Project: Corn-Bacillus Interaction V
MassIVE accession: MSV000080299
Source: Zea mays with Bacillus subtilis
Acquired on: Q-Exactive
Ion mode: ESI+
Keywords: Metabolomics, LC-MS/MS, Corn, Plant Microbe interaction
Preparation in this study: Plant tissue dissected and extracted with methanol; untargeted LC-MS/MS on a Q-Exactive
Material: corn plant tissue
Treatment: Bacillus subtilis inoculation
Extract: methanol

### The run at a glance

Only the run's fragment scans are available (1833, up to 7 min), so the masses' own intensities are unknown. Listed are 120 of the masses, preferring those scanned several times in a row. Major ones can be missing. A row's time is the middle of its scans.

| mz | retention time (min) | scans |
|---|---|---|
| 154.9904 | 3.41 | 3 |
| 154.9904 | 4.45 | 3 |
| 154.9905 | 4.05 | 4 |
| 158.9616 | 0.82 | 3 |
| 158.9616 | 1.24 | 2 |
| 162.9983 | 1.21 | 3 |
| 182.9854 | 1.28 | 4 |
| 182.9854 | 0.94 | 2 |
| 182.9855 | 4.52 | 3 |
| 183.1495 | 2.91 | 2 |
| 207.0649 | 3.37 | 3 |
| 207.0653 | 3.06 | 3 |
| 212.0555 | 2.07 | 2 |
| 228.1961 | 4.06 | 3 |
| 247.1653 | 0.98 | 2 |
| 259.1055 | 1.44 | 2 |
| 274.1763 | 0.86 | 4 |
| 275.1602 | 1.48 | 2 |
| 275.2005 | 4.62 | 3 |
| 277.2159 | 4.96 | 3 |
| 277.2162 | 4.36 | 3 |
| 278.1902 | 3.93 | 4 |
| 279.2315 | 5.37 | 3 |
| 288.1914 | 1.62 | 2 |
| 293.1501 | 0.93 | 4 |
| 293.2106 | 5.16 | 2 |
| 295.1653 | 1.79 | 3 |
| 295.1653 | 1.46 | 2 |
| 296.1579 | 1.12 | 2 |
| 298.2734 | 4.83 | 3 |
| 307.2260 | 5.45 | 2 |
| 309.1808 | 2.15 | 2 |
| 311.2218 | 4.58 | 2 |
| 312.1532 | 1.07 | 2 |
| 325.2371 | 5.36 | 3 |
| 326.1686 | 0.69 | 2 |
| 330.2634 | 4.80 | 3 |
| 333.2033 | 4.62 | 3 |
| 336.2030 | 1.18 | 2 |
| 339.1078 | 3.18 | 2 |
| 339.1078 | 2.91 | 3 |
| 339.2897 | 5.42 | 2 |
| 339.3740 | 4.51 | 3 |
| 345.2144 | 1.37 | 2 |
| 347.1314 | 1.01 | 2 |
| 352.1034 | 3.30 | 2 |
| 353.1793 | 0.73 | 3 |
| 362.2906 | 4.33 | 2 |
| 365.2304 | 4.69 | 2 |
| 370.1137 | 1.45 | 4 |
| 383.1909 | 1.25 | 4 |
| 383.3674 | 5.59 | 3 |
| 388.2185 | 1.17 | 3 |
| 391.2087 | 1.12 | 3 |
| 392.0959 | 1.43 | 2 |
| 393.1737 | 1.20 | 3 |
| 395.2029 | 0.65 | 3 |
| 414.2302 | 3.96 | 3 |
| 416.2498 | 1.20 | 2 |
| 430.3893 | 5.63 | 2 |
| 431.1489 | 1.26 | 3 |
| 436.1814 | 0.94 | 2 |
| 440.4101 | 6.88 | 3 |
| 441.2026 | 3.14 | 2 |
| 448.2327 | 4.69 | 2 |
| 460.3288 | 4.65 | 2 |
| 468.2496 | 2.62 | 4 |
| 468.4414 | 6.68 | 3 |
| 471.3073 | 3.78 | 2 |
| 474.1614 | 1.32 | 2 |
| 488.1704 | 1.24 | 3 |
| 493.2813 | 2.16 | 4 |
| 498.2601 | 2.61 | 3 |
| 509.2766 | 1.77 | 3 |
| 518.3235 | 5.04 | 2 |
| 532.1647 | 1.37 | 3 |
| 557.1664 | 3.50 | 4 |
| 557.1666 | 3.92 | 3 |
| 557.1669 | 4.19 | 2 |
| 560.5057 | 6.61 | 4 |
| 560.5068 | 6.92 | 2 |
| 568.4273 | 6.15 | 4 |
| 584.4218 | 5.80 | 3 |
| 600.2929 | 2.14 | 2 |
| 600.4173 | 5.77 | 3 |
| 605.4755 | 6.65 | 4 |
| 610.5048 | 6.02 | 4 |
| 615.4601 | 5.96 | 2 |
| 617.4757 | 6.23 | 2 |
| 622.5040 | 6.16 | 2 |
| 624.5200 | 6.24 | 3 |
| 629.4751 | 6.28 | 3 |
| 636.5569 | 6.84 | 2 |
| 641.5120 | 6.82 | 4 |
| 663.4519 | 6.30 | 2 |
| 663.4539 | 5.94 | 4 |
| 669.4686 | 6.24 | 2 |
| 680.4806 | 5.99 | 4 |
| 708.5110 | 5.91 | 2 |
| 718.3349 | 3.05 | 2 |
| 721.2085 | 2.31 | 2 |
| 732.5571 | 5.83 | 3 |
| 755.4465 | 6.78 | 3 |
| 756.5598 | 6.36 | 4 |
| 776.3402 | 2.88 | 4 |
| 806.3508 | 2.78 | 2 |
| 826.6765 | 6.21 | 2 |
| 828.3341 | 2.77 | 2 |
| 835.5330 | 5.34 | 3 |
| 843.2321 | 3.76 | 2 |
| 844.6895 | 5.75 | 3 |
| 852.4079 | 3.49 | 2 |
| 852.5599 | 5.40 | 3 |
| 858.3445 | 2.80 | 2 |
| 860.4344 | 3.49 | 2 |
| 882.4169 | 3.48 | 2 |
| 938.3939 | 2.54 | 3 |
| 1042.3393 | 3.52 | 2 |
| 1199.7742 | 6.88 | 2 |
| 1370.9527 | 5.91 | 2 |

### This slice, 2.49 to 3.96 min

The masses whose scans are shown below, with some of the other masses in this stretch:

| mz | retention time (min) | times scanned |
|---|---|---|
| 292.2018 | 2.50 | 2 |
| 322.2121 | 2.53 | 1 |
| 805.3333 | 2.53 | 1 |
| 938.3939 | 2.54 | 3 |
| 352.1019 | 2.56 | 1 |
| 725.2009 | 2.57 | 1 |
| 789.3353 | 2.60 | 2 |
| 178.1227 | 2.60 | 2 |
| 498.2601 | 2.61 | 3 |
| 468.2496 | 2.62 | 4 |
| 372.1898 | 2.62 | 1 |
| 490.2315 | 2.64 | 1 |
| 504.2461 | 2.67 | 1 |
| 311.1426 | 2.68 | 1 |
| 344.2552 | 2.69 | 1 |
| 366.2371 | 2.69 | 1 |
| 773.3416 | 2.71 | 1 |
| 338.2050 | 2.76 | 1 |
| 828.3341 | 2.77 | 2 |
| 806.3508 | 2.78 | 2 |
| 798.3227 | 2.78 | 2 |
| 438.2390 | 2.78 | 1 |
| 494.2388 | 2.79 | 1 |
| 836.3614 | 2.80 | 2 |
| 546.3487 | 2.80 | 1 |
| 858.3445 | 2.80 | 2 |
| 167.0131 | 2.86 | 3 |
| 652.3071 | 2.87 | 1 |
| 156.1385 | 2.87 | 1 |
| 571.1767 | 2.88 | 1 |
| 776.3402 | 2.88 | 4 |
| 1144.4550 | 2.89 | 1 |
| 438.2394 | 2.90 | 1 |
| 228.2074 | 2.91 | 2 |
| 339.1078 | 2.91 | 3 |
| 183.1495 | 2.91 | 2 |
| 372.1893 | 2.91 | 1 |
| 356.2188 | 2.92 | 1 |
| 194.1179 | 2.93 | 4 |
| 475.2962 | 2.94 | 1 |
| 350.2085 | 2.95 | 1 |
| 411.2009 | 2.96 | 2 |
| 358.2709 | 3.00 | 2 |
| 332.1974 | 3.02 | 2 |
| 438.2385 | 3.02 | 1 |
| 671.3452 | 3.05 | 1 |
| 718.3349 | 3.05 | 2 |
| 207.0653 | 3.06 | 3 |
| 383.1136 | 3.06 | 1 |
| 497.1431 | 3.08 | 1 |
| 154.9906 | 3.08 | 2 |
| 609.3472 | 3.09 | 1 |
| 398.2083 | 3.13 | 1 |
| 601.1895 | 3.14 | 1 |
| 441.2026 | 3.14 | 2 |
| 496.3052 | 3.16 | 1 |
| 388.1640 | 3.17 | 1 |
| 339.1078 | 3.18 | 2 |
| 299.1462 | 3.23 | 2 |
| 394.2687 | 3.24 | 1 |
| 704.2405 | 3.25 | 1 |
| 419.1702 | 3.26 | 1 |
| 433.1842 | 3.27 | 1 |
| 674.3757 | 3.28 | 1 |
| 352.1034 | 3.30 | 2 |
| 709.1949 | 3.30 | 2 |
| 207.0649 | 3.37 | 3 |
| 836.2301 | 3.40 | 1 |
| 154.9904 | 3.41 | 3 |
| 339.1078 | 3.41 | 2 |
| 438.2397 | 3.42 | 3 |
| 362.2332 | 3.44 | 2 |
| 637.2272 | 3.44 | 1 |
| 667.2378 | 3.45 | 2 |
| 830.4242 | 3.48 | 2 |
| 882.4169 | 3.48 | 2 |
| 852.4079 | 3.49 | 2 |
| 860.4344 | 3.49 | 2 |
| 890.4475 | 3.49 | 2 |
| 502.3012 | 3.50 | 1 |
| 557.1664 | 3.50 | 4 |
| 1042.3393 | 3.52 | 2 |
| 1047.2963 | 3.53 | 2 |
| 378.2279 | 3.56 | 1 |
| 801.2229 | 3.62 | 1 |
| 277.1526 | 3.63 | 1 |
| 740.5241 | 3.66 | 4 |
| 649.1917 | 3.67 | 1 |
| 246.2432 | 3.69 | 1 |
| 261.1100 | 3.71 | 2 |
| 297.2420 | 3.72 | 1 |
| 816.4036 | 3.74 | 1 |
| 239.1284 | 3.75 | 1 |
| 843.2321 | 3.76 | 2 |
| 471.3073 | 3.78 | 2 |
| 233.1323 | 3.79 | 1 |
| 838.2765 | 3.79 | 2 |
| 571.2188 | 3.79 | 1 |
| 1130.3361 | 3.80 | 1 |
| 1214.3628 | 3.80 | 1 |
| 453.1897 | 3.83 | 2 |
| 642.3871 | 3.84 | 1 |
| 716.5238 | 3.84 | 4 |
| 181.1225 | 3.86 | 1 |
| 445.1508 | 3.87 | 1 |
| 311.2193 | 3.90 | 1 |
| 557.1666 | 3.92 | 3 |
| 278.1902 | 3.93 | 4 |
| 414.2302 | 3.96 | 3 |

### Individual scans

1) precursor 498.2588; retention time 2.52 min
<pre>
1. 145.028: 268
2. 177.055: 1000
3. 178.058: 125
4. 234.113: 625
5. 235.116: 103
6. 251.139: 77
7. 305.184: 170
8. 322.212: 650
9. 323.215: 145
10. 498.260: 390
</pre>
[M+H]+ of C27H35N3O6. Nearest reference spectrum Di-feruloyl-spermidine, COc1cc(C=CC(=O)NCCCCNCCCNC(=O)C=Cc2ccc(O)c(OC)c2)ccc1O; the fit is partial, so an isomer is as likely. Class: Benzenoids > Phenols.
Fragment ions: 145.028 C9H5O2+ | 177.055 C10H9O3+ | 234.113 C13H16NO3+ | 322.212 C17H28N3O3+ (C10H8O3 lost) | 498.260 C27H36N3O6+ (precursor)

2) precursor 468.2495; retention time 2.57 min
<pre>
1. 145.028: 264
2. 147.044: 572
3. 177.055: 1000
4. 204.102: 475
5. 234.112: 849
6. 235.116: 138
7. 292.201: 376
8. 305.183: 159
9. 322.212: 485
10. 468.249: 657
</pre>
Ion formula C26H34N3O5+; adduct and structure open. Confidence 1.00.
Fragment ions: 145.028 C9H5O2+ | 147.044 C9H7O2+ | 177.055 C10H9O3+ | 204.102 C12H14NO2+ | 234.112 C13H16NO3+ | 292.201 C16H26N3O2+ (C10H8O3 lost) | 322.212 C17H28N3O3+ (C9H6O2 lost) | 468.249 C26H34N3O5+ (precursor)

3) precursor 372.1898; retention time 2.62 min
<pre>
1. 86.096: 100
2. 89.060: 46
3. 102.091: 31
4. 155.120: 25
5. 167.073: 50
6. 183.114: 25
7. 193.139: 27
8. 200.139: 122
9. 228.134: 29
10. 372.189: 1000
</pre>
C18H27N3NaO4+; most likely C18H27N3O4 as [M+Na]+. No structure assigned. Another ion of the same compound would help confirm this. Confidence 0.93.
Fragment ions: 86.096 C5H12N+ | 102.091 C5H12NO+ | 167.073 C12H9N+• | 200.139 C9H18N3O2+ (C9H9NaO2 lost) | 228.134 C10H18N3O3+ (C8H9NaO lost) | 372.189 C18H27N3NaO4+ (precursor)

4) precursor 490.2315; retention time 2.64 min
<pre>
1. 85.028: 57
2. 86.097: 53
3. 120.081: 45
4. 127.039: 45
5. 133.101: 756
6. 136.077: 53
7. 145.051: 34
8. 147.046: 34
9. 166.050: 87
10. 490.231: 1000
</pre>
[M+Na]+ of C26H33N3O5; a weak lead is COc1cc(C=CC(=O)NCCCCNCCCNC(=O)C=Cc2ccc(O)cc2)ccc1O or something close to it. Another ion of the same compound would help confirm this. Confidence 0.52.
Fragment ions: 85.028 C4H5O2+ | 86.097 C5H12N+ | 120.081 C8H10N+ | 127.039 C6H7O3+ | 133.101 C10H13+ | 166.050 C8H8NO3+ | 490.231 C26H33N3NaO5+ (precursor)

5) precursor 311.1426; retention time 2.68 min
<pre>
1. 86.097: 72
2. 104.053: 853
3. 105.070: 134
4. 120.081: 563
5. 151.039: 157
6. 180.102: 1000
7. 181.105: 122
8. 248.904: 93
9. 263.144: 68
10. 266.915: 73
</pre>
C15H23N2O3S+; most likely C15H22N2O3S as [M+H]+. No structure assigned. Confidence 0.95. Likely class: Carboxylic acids and derivatives.
Fragment ions: 86.097 C5H12N+ | 104.053 C4H10NS+ | 105.070 C8H9+ | 120.081 C8H10N+ (C7H13NO3S lost) | 151.039 C8H7O3+ (C7H16N2S lost) | 180.102 C10H14NO2+ (C5H9NOS lost)
Chance of each structure for C15H22N2O3S [M+H]+: COC(=O)C(Cc1ccccc1)NC(=O)C(N)CCSC (in silico) (0.22) | other (0.78)

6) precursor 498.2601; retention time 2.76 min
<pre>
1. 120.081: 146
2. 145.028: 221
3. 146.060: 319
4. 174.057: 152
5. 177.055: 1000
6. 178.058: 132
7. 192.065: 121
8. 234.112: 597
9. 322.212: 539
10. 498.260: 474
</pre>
C27H36N3O6+; most likely C27H35N3O6 as [M+H]+. No structure assigned. Confidence 0.98.
Fragment ions: 120.081 C8H10N+ | 145.028 C9H5O2+ | 146.060 C9H8NO+ | 177.055 C10H9O3+ | 192.065 C10H10NO3+ | 234.112 C13H16NO3+ | 322.212 C17H28N3O3+ (C10H8O3 lost) | 498.260 C27H36N3O6+ (precursor)
Chance of each structure for C27H35N3O6 [M+H]+: Di-feruloyl-spermidine, COc1cc(C=CC(=O)NCCCCNCCCNC(=O)C=Cc2ccc(O)c(OC)c2)ccc1O (0.12) | COc1cc(C=CC(=O)NCCCN(CCCCN)C(=O)C=Cc2ccc(O)c(OC)c2)ccc1O (0.08) | other (0.80)

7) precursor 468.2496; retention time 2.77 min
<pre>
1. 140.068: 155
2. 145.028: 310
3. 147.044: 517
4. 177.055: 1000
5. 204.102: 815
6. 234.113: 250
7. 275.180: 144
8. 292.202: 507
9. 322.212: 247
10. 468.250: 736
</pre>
Elutes with scan 4, and together they fit one molecule, C26H33N3O5, as [M+Na]+ there and [M+H]+ here. The ion is then C26H34N3O5+.
Fragment ions: 145.028 C9H5O2+ | 147.044 C9H7O2+ | 177.055 C10H9O3+ | 204.102 C12H14NO2+ | 234.113 C13H16NO3+ | 275.180 C21H23+ (C5H11N3O5 lost) | 292.202 C16H26N3O2+ (C10H8O3 lost) | 322.212 C17H28N3O3+ (C9H6O2 lost) | 468.250 C26H34N3O5+ (precursor)

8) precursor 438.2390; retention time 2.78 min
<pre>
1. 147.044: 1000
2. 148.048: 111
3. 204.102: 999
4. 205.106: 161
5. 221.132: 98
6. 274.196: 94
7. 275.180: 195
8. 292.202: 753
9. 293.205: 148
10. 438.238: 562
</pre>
Formula C25H31N3O4, ion [M+H]+. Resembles Dicoumaroyl Spermidine (O=C(C=Cc1ccc(O)cc1)NCCCCNCCCNC(=O)C=Cc1ccc(O)cc1) but not peak for peak; possibly an isomer. Belongs to Benzenoids / Benzene and substituted derivatives.
Fragment ions: 147.044 C9H7O2+ | 204.102 C12H14NO2+ | 275.180 C21H23+ (C4H9N3O4 lost) | 292.202 C16H26N3O2+ (C9H6O2 lost) | 438.238 C25H32N3O4+ (precursor)

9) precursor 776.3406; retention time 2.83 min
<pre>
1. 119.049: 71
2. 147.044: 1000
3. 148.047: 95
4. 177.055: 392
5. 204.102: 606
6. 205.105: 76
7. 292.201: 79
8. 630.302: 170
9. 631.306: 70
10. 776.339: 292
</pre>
C41H50N3O12+; most likely C41H49N3O12 as [M+H]+. No structure assigned. Confidence 0.95.
Fragment ions: 119.049 C8H7O+ | 147.044 C9H7O2+ | 177.055 C10H9O3+ | 204.102 C12H14NO2+ | 292.201 C16H26N3O2+ | 630.302 C32H44N3O10+ (C9H6O2 lost) | 776.339 C41H50N3O12+ (precursor)

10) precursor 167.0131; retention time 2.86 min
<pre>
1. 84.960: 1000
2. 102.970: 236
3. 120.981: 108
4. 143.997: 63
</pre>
Likely inorganic or metal-containing ion. Confidence 0.80.

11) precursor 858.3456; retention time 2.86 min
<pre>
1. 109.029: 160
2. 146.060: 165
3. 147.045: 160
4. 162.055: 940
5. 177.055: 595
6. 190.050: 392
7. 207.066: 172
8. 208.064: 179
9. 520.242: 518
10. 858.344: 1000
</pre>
C43H53N3NaO14+; most likely C43H53N3O14 as [M+Na]+. No structure assigned. Another ion of the same compound would help confirm this. Confidence 0.73.
Fragment ions: 109.029 C6H5O2+ | 146.060 C9H8NO+ | 147.045 C9H7O2+ | 162.055 C9H8NO2+ | 177.055 C10H9O3+ | 190.050 C10H8NO3+ | 207.066 C11H11O4+ | 208.064 C13H8N2O+• | 858.344 C43H53N3NaO14+ (precursor)

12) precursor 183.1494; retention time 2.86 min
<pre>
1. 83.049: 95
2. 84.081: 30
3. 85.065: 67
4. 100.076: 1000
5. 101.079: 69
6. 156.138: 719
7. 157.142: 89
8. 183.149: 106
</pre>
C10H19N2O+; most likely C10H18N2O as [M+H]+. No structure assigned. Confidence 0.98.
Fragment ions: 83.049 C5H7O+ (C5H12N2 lost) | 85.065 C5H9O+ (C5H10N2 lost) | 100.076 C5H10NO+ (C5H9N lost) | 156.138 C9H18NO+ (HCN lost) | 183.149 C10H19N2O+ (precursor)

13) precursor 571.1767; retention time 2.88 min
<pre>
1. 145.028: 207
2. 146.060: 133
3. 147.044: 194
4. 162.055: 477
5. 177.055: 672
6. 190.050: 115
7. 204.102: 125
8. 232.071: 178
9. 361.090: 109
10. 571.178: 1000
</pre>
C27H32NaO12+; most likely C27H32O12 as [M+Na]+. No structure assigned. Confidence 0.91.
Fragment ions: 145.028 C9H5O2+ | 147.044 C9H7O2+ | 177.055 C10H9O3+ | 232.071 C11H13NaO4+• | 571.178 C27H32NaO12+ (precursor)
Chance of each structure for C27H32O12 [M+Na]+: COc1cc(C=CC(=O)OCC2OC(Oc3c(OC)cc(C=CCO)cc3OC)C(O)C(O)C2O)ccc1O (in silico) (0.18) | other (0.82)

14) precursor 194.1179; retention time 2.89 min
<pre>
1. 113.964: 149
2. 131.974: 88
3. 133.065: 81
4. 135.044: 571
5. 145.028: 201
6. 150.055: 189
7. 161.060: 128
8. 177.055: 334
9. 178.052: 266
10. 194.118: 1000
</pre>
Best ion formula, uncertain: C11H16NO2+.

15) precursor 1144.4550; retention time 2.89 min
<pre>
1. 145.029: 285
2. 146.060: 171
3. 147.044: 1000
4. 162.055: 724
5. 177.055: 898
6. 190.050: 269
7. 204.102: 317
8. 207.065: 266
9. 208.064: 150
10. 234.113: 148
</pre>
Unknown.

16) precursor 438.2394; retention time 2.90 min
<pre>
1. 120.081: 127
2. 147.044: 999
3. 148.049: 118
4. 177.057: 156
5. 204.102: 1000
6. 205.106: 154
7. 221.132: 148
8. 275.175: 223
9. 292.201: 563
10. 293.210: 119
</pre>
Level 3: C25H31N3O4 | [M+H]+ | Dicoumaroyl Spermidine or isomer | O=C(C=Cc1ccc(O)cc1)NCCCCNCCCNC(=O)C=Cc1ccc(O)cc1.
Fragment ions: 147.044 C9H7O2+ | 204.102 C12H14NO2+ | 275.175 C16H23N2O2+ (C9H9NO2 lost) | 292.201 C16H26N3O2+ (C9H6O2 lost)

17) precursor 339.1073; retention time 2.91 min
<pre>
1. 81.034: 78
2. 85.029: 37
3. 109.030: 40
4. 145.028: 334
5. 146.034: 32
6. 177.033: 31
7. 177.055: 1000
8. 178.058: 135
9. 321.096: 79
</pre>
[M+H-H2O]+ of C16H20O9; a weak lead is HY-N2723, COc1cc(C=CC(=O)OCC2OC(O)C(O)C(O)C2O)ccc1O or something close to it. Confidence 0.51. Likely class: Cinnamic acids and derivatives.
Fragment ions: 81.034 C5H5O+ | 145.028 C9H5O2+ (C7H14O6 lost) | 177.055 C10H9O3+ (C6H10O5 lost) | 321.096 C16H17O7+ (H2O lost)
Chance of each structure for C16H20O9 [M+H-H2O]+: HY-N2723, COc1cc(C=CC(=O)OCC2OC(O)C(O)C(O)C2O)ccc1O (0.19) | Feruloyl Hexoside, COc1cc(C=CC(=O)OC2OC(CO)C(O)C(O)C2O)ccc1O (0.14) | other (0.67)

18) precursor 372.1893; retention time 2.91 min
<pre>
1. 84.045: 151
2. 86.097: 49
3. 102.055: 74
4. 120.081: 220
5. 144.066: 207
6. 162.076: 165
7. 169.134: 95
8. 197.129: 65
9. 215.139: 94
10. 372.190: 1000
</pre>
By mass alone: 144.066 C6H10NO3+, 120.081 C8H10N+, 102.055 C4H8NO2+, 86.097 C5H12N+, 84.045 C4H6NO+. Possible markers: 120.081 (phenylalanine immonium), 86.097 (leucine or isoleucine immonium), 84.045 (glutamate or glutamine fragment).

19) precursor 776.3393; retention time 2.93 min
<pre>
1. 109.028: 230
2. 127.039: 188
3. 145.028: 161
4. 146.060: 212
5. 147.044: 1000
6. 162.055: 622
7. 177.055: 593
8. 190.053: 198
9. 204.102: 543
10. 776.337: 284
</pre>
C41H50N3O12+; most likely C41H49N3O12 as [M+H]+. No structure assigned. Confidence 0.91.
Fragment ions: 109.028 C6H5O2+ | 127.039 C6H7O3+ | 145.028 C9H5O2+ | 146.060 C9H8NO+ | 147.044 C9H7O2+ | 162.055 C9H8NO2+ | 177.055 C10H9O3+ | 204.102 C12H14NO2+ | 776.337 C41H50N3O12+ (precursor)

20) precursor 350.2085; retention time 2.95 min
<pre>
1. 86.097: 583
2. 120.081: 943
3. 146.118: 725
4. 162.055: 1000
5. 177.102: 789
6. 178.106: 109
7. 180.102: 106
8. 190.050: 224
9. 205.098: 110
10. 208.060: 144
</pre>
C18H28N3O4+; most likely C18H27N3O4 as [M+H]+. No structure assigned. Confidence 0.80.
Fragment ions: 86.097 C5H12N+ | 120.081 C8H10N+ | 146.118 C7H16NO2+ | 162.055 C9H8NO2+ (C9H20N2O2 lost) | 177.102 C10H13N2O+ (C8H15NO3 lost) | 180.102 C10H14NO2+ (C8H14N2O2 lost) | 190.050 C10H8NO3+ (C8H20N2O lost) | 205.098 C11H13N2O2+ (C7H15NO2 lost) | 208.060 C10H10NO4+ (C8H18N2 lost)
Chance of each structure for C18H27N3O4 [M+H]+: COC(=O)C(CC(C)C)NC(=O)C(Cc1ccccc1)NC(=O)CN (0.25) | other (0.75)

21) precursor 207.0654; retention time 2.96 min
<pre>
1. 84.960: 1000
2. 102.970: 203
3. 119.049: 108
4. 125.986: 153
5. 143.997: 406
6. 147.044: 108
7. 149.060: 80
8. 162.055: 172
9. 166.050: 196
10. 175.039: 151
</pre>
Probably not a sample metabolite as such: calcium adduct ion, CaC5H15N2O4+. Confidence 0.87.

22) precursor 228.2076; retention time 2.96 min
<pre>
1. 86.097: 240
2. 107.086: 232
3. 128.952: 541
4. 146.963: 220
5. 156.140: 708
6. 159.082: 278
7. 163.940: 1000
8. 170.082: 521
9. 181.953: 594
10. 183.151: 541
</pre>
Best ion formula, uncertain: C12H26N3O+. This scan alone may not settle the call.

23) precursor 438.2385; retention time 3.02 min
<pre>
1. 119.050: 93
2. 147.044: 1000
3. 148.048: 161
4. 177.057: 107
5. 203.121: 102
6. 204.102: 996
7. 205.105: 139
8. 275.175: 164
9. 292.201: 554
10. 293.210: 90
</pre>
[M+H]+ of C25H31N3O4. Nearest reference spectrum Dicoumaroyl Spermidine, O=C(C=Cc1ccc(O)cc1)NCCCCNCCCNC(=O)C=Cc1ccc(O)cc1; the fit is partial, so an isomer is as likely. Class: Benzene and substituted derivatives.
Fragment ions: 147.044 C9H7O2+ | 204.102 C12H14NO2+ | 275.175 C16H23N2O2+ (C9H9NO2 lost) | 292.201 C16H26N3O2+ (C9H6O2 lost)

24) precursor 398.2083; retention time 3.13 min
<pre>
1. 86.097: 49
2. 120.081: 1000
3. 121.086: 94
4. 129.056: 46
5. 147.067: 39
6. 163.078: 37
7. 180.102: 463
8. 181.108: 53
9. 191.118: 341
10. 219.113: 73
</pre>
C22H28N3O4+; most likely C22H27N3O4 as [M+H]+. No structure assigned. Confidence 0.99. Likely class: Polypeptides.
Fragment ions: 86.097 C5H12N+ | 120.081 C8H10N+ | 180.102 C10H14NO2+ | 191.118 C11H15N2O+ | 219.113 C12H15N2O2+ (C10H13NO2 lost)
Chance of each structure for C22H27N3O4 [M+H]+: COC(=O)C(Cc1ccccc1)NC(=O)C(Cc1ccccc1)NC(=O)C(C)N (in silico) (0.16) | COC(=O)C(Cc1ccccc1)NC(=O)C(C)NC(=O)C(N)Cc1ccccc1 (in silico) (0.05) | other (0.79)

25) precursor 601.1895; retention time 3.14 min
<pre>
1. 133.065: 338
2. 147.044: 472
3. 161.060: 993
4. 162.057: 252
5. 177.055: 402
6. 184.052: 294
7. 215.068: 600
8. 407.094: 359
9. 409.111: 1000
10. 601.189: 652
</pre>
C28H34NaO13+; most likely C28H34O13 as [M+Na]+. No structure assigned. Confidence 0.98.
Fragment ions: 133.065 C9H9O+ | 147.044 C9H7O2+ | 161.060 C10H9O2+ | 177.055 C10H9O3+ | 184.052 C12H8O2+• | 215.068 C11H12NaO3+ | 407.094 C17H20NaO10+ (C11H14O3 lost) | 601.189 C28H34NaO13+ (precursor)
Chance of each structure for C28H34O13 [M+Na]+: COc1cc(C=CCOC2OC(COC(=O)C=Cc3cc(OC)c(O)c(OC)c3)C(O)C(O)C2O)cc(OC)c1O (in silico) (0.15) | other (0.85)

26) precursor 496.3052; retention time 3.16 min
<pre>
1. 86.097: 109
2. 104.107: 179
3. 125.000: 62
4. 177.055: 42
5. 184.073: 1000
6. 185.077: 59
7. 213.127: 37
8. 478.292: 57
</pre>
Lipid PC 15:0 (C23H46NO8P, [M+H]+); chains and positions are not fixed. Confidence 0.93.
Fragment ions: 86.097 C5H12N+ | 104.107 C5H14NO+ | 125.000 C2H6O4P+ | 177.055 C10H9O3+ | 184.073 C5H15NO4P+ | 478.292 C23H45NO7P+ (H2O lost)

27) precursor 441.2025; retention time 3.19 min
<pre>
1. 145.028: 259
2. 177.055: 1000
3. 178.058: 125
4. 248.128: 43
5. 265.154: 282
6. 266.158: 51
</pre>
Diferuloyl putrescine, C24H28N2O6, [M+H]+, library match (level 2). SMILES COc1cc(C=CC(=O)NCCCCNC(=O)C=Cc2ccc(O)c(OC)c2)ccc1O. Belongs to Phenols.
Fragment ions: 145.028 C9H5O2+ | 177.055 C10H9O3+ feruloyl acylium | 248.128 C14H18NO3+ from *CCCCNC(=O)C=Cc1ccc(O)c(OC)c1 | 265.154 C14H21N2O3+ from *NCCCCNC(=O)C=Cc1ccc(O)c(OC)c1

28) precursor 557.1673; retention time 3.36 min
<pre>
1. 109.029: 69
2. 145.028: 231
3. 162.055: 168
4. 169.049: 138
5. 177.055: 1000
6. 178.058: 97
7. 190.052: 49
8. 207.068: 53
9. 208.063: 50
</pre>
Ion formula C28H29O12+; adduct and structure open. Confidence 0.91. Likely class: Cinnamic acids and derivatives.
Fragment ions: 109.029 C6H5O2+ | 145.028 C9H5O2+ | 169.049 C8H9O4+ | 177.055 C10H9O3+

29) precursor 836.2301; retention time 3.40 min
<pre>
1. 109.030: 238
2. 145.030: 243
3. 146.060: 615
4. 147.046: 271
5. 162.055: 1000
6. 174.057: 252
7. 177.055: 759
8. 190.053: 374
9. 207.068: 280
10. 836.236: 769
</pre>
No annotation.

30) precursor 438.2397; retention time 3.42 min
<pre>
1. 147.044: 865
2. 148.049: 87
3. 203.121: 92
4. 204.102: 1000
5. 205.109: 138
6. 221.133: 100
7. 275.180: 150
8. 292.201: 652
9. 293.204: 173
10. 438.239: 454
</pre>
Formula C25H31N3O4, ion [M+H]+. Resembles Dicoumaroyl Spermidine (O=C(C=Cc1ccc(O)cc1)NCCCCNCCCNC(=O)C=Cc1ccc(O)cc1) but not peak for peak; possibly an isomer. (Benzenoids > Benzene and substituted derivatives).
Fragment ions: 147.044 C9H7O2+ | 204.102 C12H14NO2+ | 205.109 C12H15NO2+• | 275.180 C21H23+ (C4H9N3O4 lost) | 292.201 C16H26N3O2+ (C9H6O2 lost) | 438.239 C25H32N3O4+ (precursor)

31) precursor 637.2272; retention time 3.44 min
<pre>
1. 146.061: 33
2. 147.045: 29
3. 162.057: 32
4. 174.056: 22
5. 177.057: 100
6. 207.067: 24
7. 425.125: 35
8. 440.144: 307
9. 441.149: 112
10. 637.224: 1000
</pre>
C32H38NaO12+; most likely C32H38O12 as [M+Na]+. No structure assigned. Confidence 0.91.
Fragment ions: 425.125 C23H21O8+ | 637.224 C32H38NaO12+ (precursor)
Chance of each structure for C32H38O12 [M+Na]+: buddlenol C, COc1cc(C(O)C(CO)Oc2c(OC)cc(C3OCC4C(c5cc(OC)c(O)c(OC)c5)OCC34)cc2OC)ccc1O (0.44) | COc1cc(C(O)C(OC)Oc2c(OC)cc(C3OCC4C(c5cc(OC)c(O)c(OC)c5)OCC34)cc2OC)ccc1O (0.04) | COc1cc(C(O)C(CO)Oc2c(OC)cc(C3OC(c4cc(OC)c(O)c(OC)c4)C4COCC34)cc2OC)ccc1O (0.04) | COc1cc(C2OCC3C(c4cc(OC)c(OC(CO)C(O)c5cccc(O)c5OC)c(OC)c4)OCC23)cc(OC)c1O (0.04) | COc1ccc(C(O)C(CO)Oc2c(OC)cc(C3OCC4C(c5cc(OC)c(O)c(OC)c5)OCC34)cc2OC)cc1O (0.03) | other (0.41)

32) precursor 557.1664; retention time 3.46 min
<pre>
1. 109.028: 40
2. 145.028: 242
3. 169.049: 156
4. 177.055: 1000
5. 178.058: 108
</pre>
Ion formula C28H29O12+; adduct and structure open. Confidence 0.91. Likely class: Cinnamic acids and derivatives.
Fragment ions: 109.028 C6H5O2+ | 145.028 C9H5O2+ | 169.049 C8H9O4+ | 177.055 C10H9O3+

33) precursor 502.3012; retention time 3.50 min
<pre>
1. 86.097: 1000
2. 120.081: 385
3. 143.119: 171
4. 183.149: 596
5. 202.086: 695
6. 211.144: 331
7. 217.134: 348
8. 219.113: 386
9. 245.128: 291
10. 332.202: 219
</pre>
C26H40N5O5+; most likely C26H39N5O5 as [M+H]+. No structure assigned. Confidence 0.93. Likely class: Polypeptides.
Fragment ions: 86.097 C5H12N+ | 120.081 C8H10N+ | 183.149 C10H19N2O+ | 202.086 C12H12NO2+ | 211.144 C11H19N2O2+ | 217.134 C13H17N2O+ | 219.113 C12H15N2O2+ | 245.128 C14H17N2O2+ | 332.202 C23H26NO+

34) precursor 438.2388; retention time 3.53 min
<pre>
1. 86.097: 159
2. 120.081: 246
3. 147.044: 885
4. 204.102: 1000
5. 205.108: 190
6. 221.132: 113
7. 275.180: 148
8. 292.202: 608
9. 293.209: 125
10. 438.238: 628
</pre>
[M+H]+ of C25H31N3O4. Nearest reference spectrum Dicoumaroyl Spermidine, O=C(C=Cc1ccc(O)cc1)NCCCCNCCCNC(=O)C=Cc1ccc(O)cc1; the fit is partial, so an isomer is as likely.
Fragment ions: 147.044 C9H7O2+ | 204.102 C12H14NO2+ | 275.180 C21H23+ (C4H9N3O4 lost) | 292.202 C16H26N3O2+ (C9H6O2 lost) | 293.209 C16H27N3O2+• | 438.238 C25H32N3O4+ (precursor)

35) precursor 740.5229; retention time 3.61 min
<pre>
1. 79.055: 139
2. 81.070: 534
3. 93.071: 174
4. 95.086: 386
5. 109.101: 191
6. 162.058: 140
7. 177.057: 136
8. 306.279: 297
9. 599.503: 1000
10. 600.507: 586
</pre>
[M+H]+ of PE 36:4, C41H74NO8P (rule-based lipid annotation).
Fragment ions: 79.055 C6H7+ | 81.070 C6H9+ | 93.071 C7H9+ | 95.086 C7H11+ | 109.101 C8H13+ | 177.057 C13H7N+• | 306.279 C20H36NO+ | 599.503 C39H67O4+ (C2H8NO4P lost)

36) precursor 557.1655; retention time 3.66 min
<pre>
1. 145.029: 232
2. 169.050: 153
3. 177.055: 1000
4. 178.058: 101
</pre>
Ion formula C28H29O12+; adduct and structure open. Confidence 0.91. Likely class: Cinnamic acids and derivatives.
Fragment ions: 145.029 C9H5O2+ | 169.050 C8H9O4+ | 177.055 C10H9O3+

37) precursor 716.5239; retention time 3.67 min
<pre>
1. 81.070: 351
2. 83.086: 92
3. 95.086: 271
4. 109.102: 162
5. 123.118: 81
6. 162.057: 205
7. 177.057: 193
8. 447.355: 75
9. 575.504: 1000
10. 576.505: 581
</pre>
PE 34:2, C39H74NO8P, [M+H]+; phosphatidylethanolamine by its class-specific fragments.
Fragment ions: 81.070 C6H9+ | 83.086 C6H11+ | 95.086 C7H11+ | 109.102 C8H13+ | 123.118 C9H15+ | 177.057 C13H7N+• | 575.504 C37H67O4+ (C2H8NO4P lost)

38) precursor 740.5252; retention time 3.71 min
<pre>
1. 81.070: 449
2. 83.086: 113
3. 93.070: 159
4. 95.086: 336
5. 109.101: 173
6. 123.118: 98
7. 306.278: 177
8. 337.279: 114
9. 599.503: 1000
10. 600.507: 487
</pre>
Lipid: PE 36:4 (C41H74NO8P, [M+H]+).
Fragment ions: 81.070 C6H9+ | 83.086 C6H11+ | 93.070 C7H9+ | 95.086 C7H11+ | 109.101 C8H13+ | 306.278 C20H36NO+ | 599.503 C39H67O4+ (C2H8NO4P lost)

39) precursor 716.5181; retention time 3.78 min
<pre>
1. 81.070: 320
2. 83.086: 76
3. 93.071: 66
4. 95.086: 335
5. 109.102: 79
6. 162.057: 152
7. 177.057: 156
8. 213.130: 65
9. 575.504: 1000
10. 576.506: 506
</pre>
C39H75NO8P+; most likely C39H74NO8P as [M+H]+. No structure assigned. Confidence 0.96. Likely class: Glycerophospholipids.
Fragment ions: 81.070 C6H9+ | 83.086 C6H11+ | 93.071 C7H9+ | 95.086 C7H11+ | 109.102 C8H13+ | 177.057 C13H7N+• | 575.504 C37H67O4+ (C2H8NO4P lost)

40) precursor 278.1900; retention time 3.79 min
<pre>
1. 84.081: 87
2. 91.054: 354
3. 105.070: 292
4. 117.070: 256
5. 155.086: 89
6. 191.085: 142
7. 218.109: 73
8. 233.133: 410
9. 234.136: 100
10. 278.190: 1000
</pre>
C20H23N, seen as [M+H]+. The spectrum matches Amitriptyline, CN(C)CCC=C1c2ccccc2CCc2ccccc21 (MSI level 2).
Fragment ions: 84.081 C5H10N+ (C15H14 lost) | 91.054 C7H7+ benzyl/tropylium | 105.070 C8H9+ (C12H15N lost) | 117.070 C9H9+ (C11H15N lost) | 155.086 C12H11+ (C8H13N lost) | 191.085 C15H11+ (C5H13N lost) | 218.109 C17H14+• | 233.133 C18H17+ (C2H7N lost) | 278.190 C20H24N+ (precursor)

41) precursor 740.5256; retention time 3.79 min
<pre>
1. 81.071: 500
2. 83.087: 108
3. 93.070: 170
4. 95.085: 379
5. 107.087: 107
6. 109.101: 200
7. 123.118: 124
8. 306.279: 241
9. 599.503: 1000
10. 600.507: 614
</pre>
Lipid: PE 36:4 (C41H74NO8P, [M+H]+).
Fragment ions: 81.071 C6H9+ | 83.087 C6H11+ | 93.070 C7H9+ | 95.085 C7H11+ | 109.101 C8H13+ | 306.279 C20H36NO+ | 599.503 C39H67O4+ (C2H8NO4P lost)

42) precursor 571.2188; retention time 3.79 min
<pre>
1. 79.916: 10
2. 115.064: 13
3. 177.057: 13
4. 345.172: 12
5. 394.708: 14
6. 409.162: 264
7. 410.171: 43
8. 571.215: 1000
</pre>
C28H36NaO11+; most likely C28H36O11 as [M+Na]+. No structure assigned. Confidence 0.95.
Fragment ions: 345.172 C20H25O5+ | 409.162 C22H26NaO6+ (C6H10O5 lost) | 571.215 C28H36NaO11+ (precursor)

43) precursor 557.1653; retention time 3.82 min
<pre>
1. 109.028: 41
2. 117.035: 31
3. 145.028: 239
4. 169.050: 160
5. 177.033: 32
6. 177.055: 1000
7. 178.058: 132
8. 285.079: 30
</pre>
Ion formula C28H29O12+; adduct and structure open. Confidence 0.91. Likely class: Cinnamic acids and derivatives.
Fragment ions: 109.028 C6H5O2+ | 145.028 C9H5O2+ | 169.050 C8H9O4+ | 177.055 C10H9O3+

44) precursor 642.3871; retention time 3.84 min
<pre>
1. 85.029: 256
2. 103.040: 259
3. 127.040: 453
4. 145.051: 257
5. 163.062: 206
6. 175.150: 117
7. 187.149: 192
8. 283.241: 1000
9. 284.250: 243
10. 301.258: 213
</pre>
By mass alone: 103.040 C4H7O3+, 85.029 C4H5O2+.

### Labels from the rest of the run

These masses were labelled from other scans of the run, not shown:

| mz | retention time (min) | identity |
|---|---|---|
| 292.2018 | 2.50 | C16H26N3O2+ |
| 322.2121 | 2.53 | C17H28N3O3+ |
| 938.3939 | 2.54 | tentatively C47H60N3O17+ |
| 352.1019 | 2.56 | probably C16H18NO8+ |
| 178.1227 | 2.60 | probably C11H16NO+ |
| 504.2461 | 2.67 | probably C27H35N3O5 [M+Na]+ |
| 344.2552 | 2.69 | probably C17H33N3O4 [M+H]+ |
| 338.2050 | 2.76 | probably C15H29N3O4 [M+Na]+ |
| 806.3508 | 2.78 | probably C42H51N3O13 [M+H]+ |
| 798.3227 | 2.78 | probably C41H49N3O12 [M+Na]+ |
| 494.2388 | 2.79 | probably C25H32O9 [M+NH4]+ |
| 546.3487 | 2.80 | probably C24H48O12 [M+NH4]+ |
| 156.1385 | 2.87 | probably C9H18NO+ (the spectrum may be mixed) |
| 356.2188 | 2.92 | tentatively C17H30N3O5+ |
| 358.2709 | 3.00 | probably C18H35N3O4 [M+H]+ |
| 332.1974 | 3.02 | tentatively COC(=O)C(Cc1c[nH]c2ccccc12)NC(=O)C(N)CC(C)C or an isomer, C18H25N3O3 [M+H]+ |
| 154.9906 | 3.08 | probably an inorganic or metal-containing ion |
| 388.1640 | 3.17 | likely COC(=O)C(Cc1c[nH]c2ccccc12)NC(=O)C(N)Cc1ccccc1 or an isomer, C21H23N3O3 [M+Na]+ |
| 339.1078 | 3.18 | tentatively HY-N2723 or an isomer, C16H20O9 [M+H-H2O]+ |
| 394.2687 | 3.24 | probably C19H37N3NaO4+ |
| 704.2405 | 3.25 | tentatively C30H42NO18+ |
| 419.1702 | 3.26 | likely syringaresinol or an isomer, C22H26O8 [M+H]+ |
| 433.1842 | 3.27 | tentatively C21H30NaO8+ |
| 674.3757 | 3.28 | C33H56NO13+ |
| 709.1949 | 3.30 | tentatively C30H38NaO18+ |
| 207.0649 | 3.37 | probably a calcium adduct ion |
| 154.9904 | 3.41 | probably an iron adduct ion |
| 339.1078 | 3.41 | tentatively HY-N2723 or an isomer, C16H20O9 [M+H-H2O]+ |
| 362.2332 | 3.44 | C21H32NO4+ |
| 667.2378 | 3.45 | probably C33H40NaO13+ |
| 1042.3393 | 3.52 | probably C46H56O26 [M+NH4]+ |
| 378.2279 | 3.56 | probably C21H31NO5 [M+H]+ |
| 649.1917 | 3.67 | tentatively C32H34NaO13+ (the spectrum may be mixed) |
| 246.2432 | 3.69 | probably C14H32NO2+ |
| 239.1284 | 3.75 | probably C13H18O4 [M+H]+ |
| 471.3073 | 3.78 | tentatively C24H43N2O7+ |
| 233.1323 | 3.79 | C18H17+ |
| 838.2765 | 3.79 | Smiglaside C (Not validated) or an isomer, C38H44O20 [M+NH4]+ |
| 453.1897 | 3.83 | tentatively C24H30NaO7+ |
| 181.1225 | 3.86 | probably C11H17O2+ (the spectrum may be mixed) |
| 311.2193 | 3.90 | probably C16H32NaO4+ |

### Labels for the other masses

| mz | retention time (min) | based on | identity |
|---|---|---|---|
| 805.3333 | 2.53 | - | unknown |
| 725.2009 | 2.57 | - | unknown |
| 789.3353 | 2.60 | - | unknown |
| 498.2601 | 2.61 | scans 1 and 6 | tentatively Di-feruloyl-spermidine or an isomer, C27H35N3O6 [M+H]+ |
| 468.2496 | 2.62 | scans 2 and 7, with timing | probably [M+H]+ of the molecule that gives 490.2315 (C26H33N3O5) |
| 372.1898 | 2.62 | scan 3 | probably C18H27N3O4 [M+Na]+ |
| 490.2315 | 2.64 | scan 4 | tentatively COc1cc(C=CC(=O)NCCCCNCCCNC(=O)C=Cc2ccc(O)cc2)ccc1O or an isomer, C26H33N3O5 [M+Na]+ |
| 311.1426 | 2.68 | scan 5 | probably C15H22N2O3S [M+H]+ |
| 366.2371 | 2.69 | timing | probably [M+Na]+ of the molecule that gives 344.2552 (C17H33N3O4) |
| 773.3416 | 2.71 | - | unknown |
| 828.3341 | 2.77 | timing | probably [M+Na]+ of the molecule that gives 806.3508 (C42H51N3O13) |
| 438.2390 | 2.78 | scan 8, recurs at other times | tentatively Dicoumaroyl Spermidine or an isomer, C25H31N3O4 [M+H]+ (perhaps background, or a peak's tail) |
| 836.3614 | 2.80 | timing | probably [M+H]+ of the molecule that gives 858.3445 (C43H53N3O14) |
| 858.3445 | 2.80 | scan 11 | probably C43H53N3O14 [M+Na]+ |
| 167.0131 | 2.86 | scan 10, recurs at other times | probably an inorganic or metal-containing ion (perhaps background, or a peak's tail) |
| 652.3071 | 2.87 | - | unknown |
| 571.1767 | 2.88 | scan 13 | probably C27H32O12 [M+Na]+ |
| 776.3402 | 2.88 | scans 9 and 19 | probably C41H49N3O12 [M+H]+ |
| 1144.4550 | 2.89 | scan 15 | unknown |
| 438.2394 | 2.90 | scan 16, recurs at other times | tentatively Dicoumaroyl Spermidine or an isomer, C25H31N3O4 [M+H]+ (perhaps background, or a peak's tail) |
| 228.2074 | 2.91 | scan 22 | tentatively C12H26N3O+ |
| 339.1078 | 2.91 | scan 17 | tentatively HY-N2723 or an isomer, C16H20O9 [M+H-H2O]+ |
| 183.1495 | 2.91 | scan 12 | probably C10H18N2O [M+H]+ |
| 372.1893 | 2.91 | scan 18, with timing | probably [M+Na]+ of the molecule that gives 350.2085 (C18H27N3O4) |
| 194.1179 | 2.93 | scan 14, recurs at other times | tentatively C11H16NO2+ (perhaps background, or a peak's tail) |
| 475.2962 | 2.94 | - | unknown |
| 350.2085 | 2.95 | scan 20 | probably C18H27N3O4 [M+H]+ |
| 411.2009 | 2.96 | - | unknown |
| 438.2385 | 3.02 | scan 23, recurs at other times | tentatively Dicoumaroyl Spermidine or an isomer, C25H31N3O4 [M+H]+ (perhaps background, or a peak's tail) |
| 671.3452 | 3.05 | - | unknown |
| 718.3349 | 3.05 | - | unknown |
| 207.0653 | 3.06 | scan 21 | probably a calcium adduct ion |
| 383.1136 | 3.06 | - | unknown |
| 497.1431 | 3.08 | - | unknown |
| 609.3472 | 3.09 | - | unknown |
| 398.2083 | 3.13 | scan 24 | probably C22H27N3O4 [M+H]+ |
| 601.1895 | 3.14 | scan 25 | probably C28H34O13 [M+Na]+ |
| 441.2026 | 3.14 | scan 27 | putatively Diferuloyl putrescine, C24H28N2O6 [M+H]+ |
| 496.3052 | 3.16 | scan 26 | PC 15:0, C23H46NO8P [M+H]+ |
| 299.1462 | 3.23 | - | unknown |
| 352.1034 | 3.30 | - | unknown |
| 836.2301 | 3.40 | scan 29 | unknown |
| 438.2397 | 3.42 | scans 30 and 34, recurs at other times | tentatively Dicoumaroyl Spermidine or an isomer, C25H31N3O4 [M+H]+ (perhaps background, or a peak's tail) |
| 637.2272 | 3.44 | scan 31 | probably C32H38O12 [M+Na]+ |
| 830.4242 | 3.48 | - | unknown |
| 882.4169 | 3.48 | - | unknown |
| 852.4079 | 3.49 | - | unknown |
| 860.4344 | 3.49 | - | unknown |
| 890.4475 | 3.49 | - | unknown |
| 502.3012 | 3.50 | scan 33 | probably C26H39N5O5 [M+H]+ |
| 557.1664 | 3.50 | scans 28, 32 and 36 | C28H29O12+ |
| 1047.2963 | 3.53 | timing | probably [M+Na]+ of the molecule that gives 1042.3393 (C46H56O26) |
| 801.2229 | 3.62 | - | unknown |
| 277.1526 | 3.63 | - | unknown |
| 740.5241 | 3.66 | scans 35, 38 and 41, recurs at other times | PE 36:4, C41H74NO8P [M+H]+ (perhaps background, or a peak's tail) |
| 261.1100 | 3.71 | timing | probably [M+Na]+ of the molecule that gives 239.1284 (C13H18O4) |
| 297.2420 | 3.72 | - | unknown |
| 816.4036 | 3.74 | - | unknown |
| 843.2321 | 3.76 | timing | probably [M+Na]+ of the molecule that gives 838.2765 (Smiglaside C (Not validated) or an isomer) |
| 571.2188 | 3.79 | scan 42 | probably C28H36O11 [M+Na]+ |
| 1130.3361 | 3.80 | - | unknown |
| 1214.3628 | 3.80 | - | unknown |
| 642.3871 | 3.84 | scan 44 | unknown |
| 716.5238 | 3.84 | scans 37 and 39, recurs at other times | PE 34:2, C39H74NO8P [M+H]+ (perhaps background, or a peak's tail) |
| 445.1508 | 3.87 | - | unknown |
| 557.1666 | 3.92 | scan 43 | C28H29O12+ |
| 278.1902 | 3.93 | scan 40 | putatively Amitriptyline, C20H23N [M+H]+ |
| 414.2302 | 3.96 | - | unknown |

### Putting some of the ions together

- At 2.64 min, 2 masses probably come from one molecule, tentatively COc1cc(C=CC(=O)NCCCCNCCCNC(=O)C=Cc2ccc(O)cc2)ccc1O or an isomer (C26H33N3O5): 490.2315 [M+Na]+ and 468.2496 [M+H]+.
- At 2.69 min, 2 masses probably come from one molecule, C17H33N3O4: 344.2552 [M+H]+ and 366.2371 [M+Na]+.
- At 2.78 min, 2 masses probably come from one molecule, C42H51N3O13: 806.3508 [M+H]+ and 828.3341 [M+Na]+.
- At 2.80 min, 2 masses probably come from one molecule, C43H53N3O14: 858.3445 [M+Na]+ and 836.3614 [M+H]+.
- At 2.95 min, 2 masses probably come from one molecule, C18H27N3O4: 350.2085 [M+H]+ and 372.1893 [M+Na]+.
- At 3.52 min, 2 masses probably come from one molecule, C46H56O26: 1042.3393 [M+NH4]+ and 1047.2963 [M+Na]+.
- At 3.75 min, 2 masses probably come from one molecule, C13H18O4: 239.1284 [M+H]+ and 261.1100 [M+Na]+.
- At 3.79 min, 2 masses probably come from one molecule, Smiglaside C (Not validated) or an isomer (C38H44O20): 838.2765 [M+NH4]+ and 843.2321 [M+Na]+.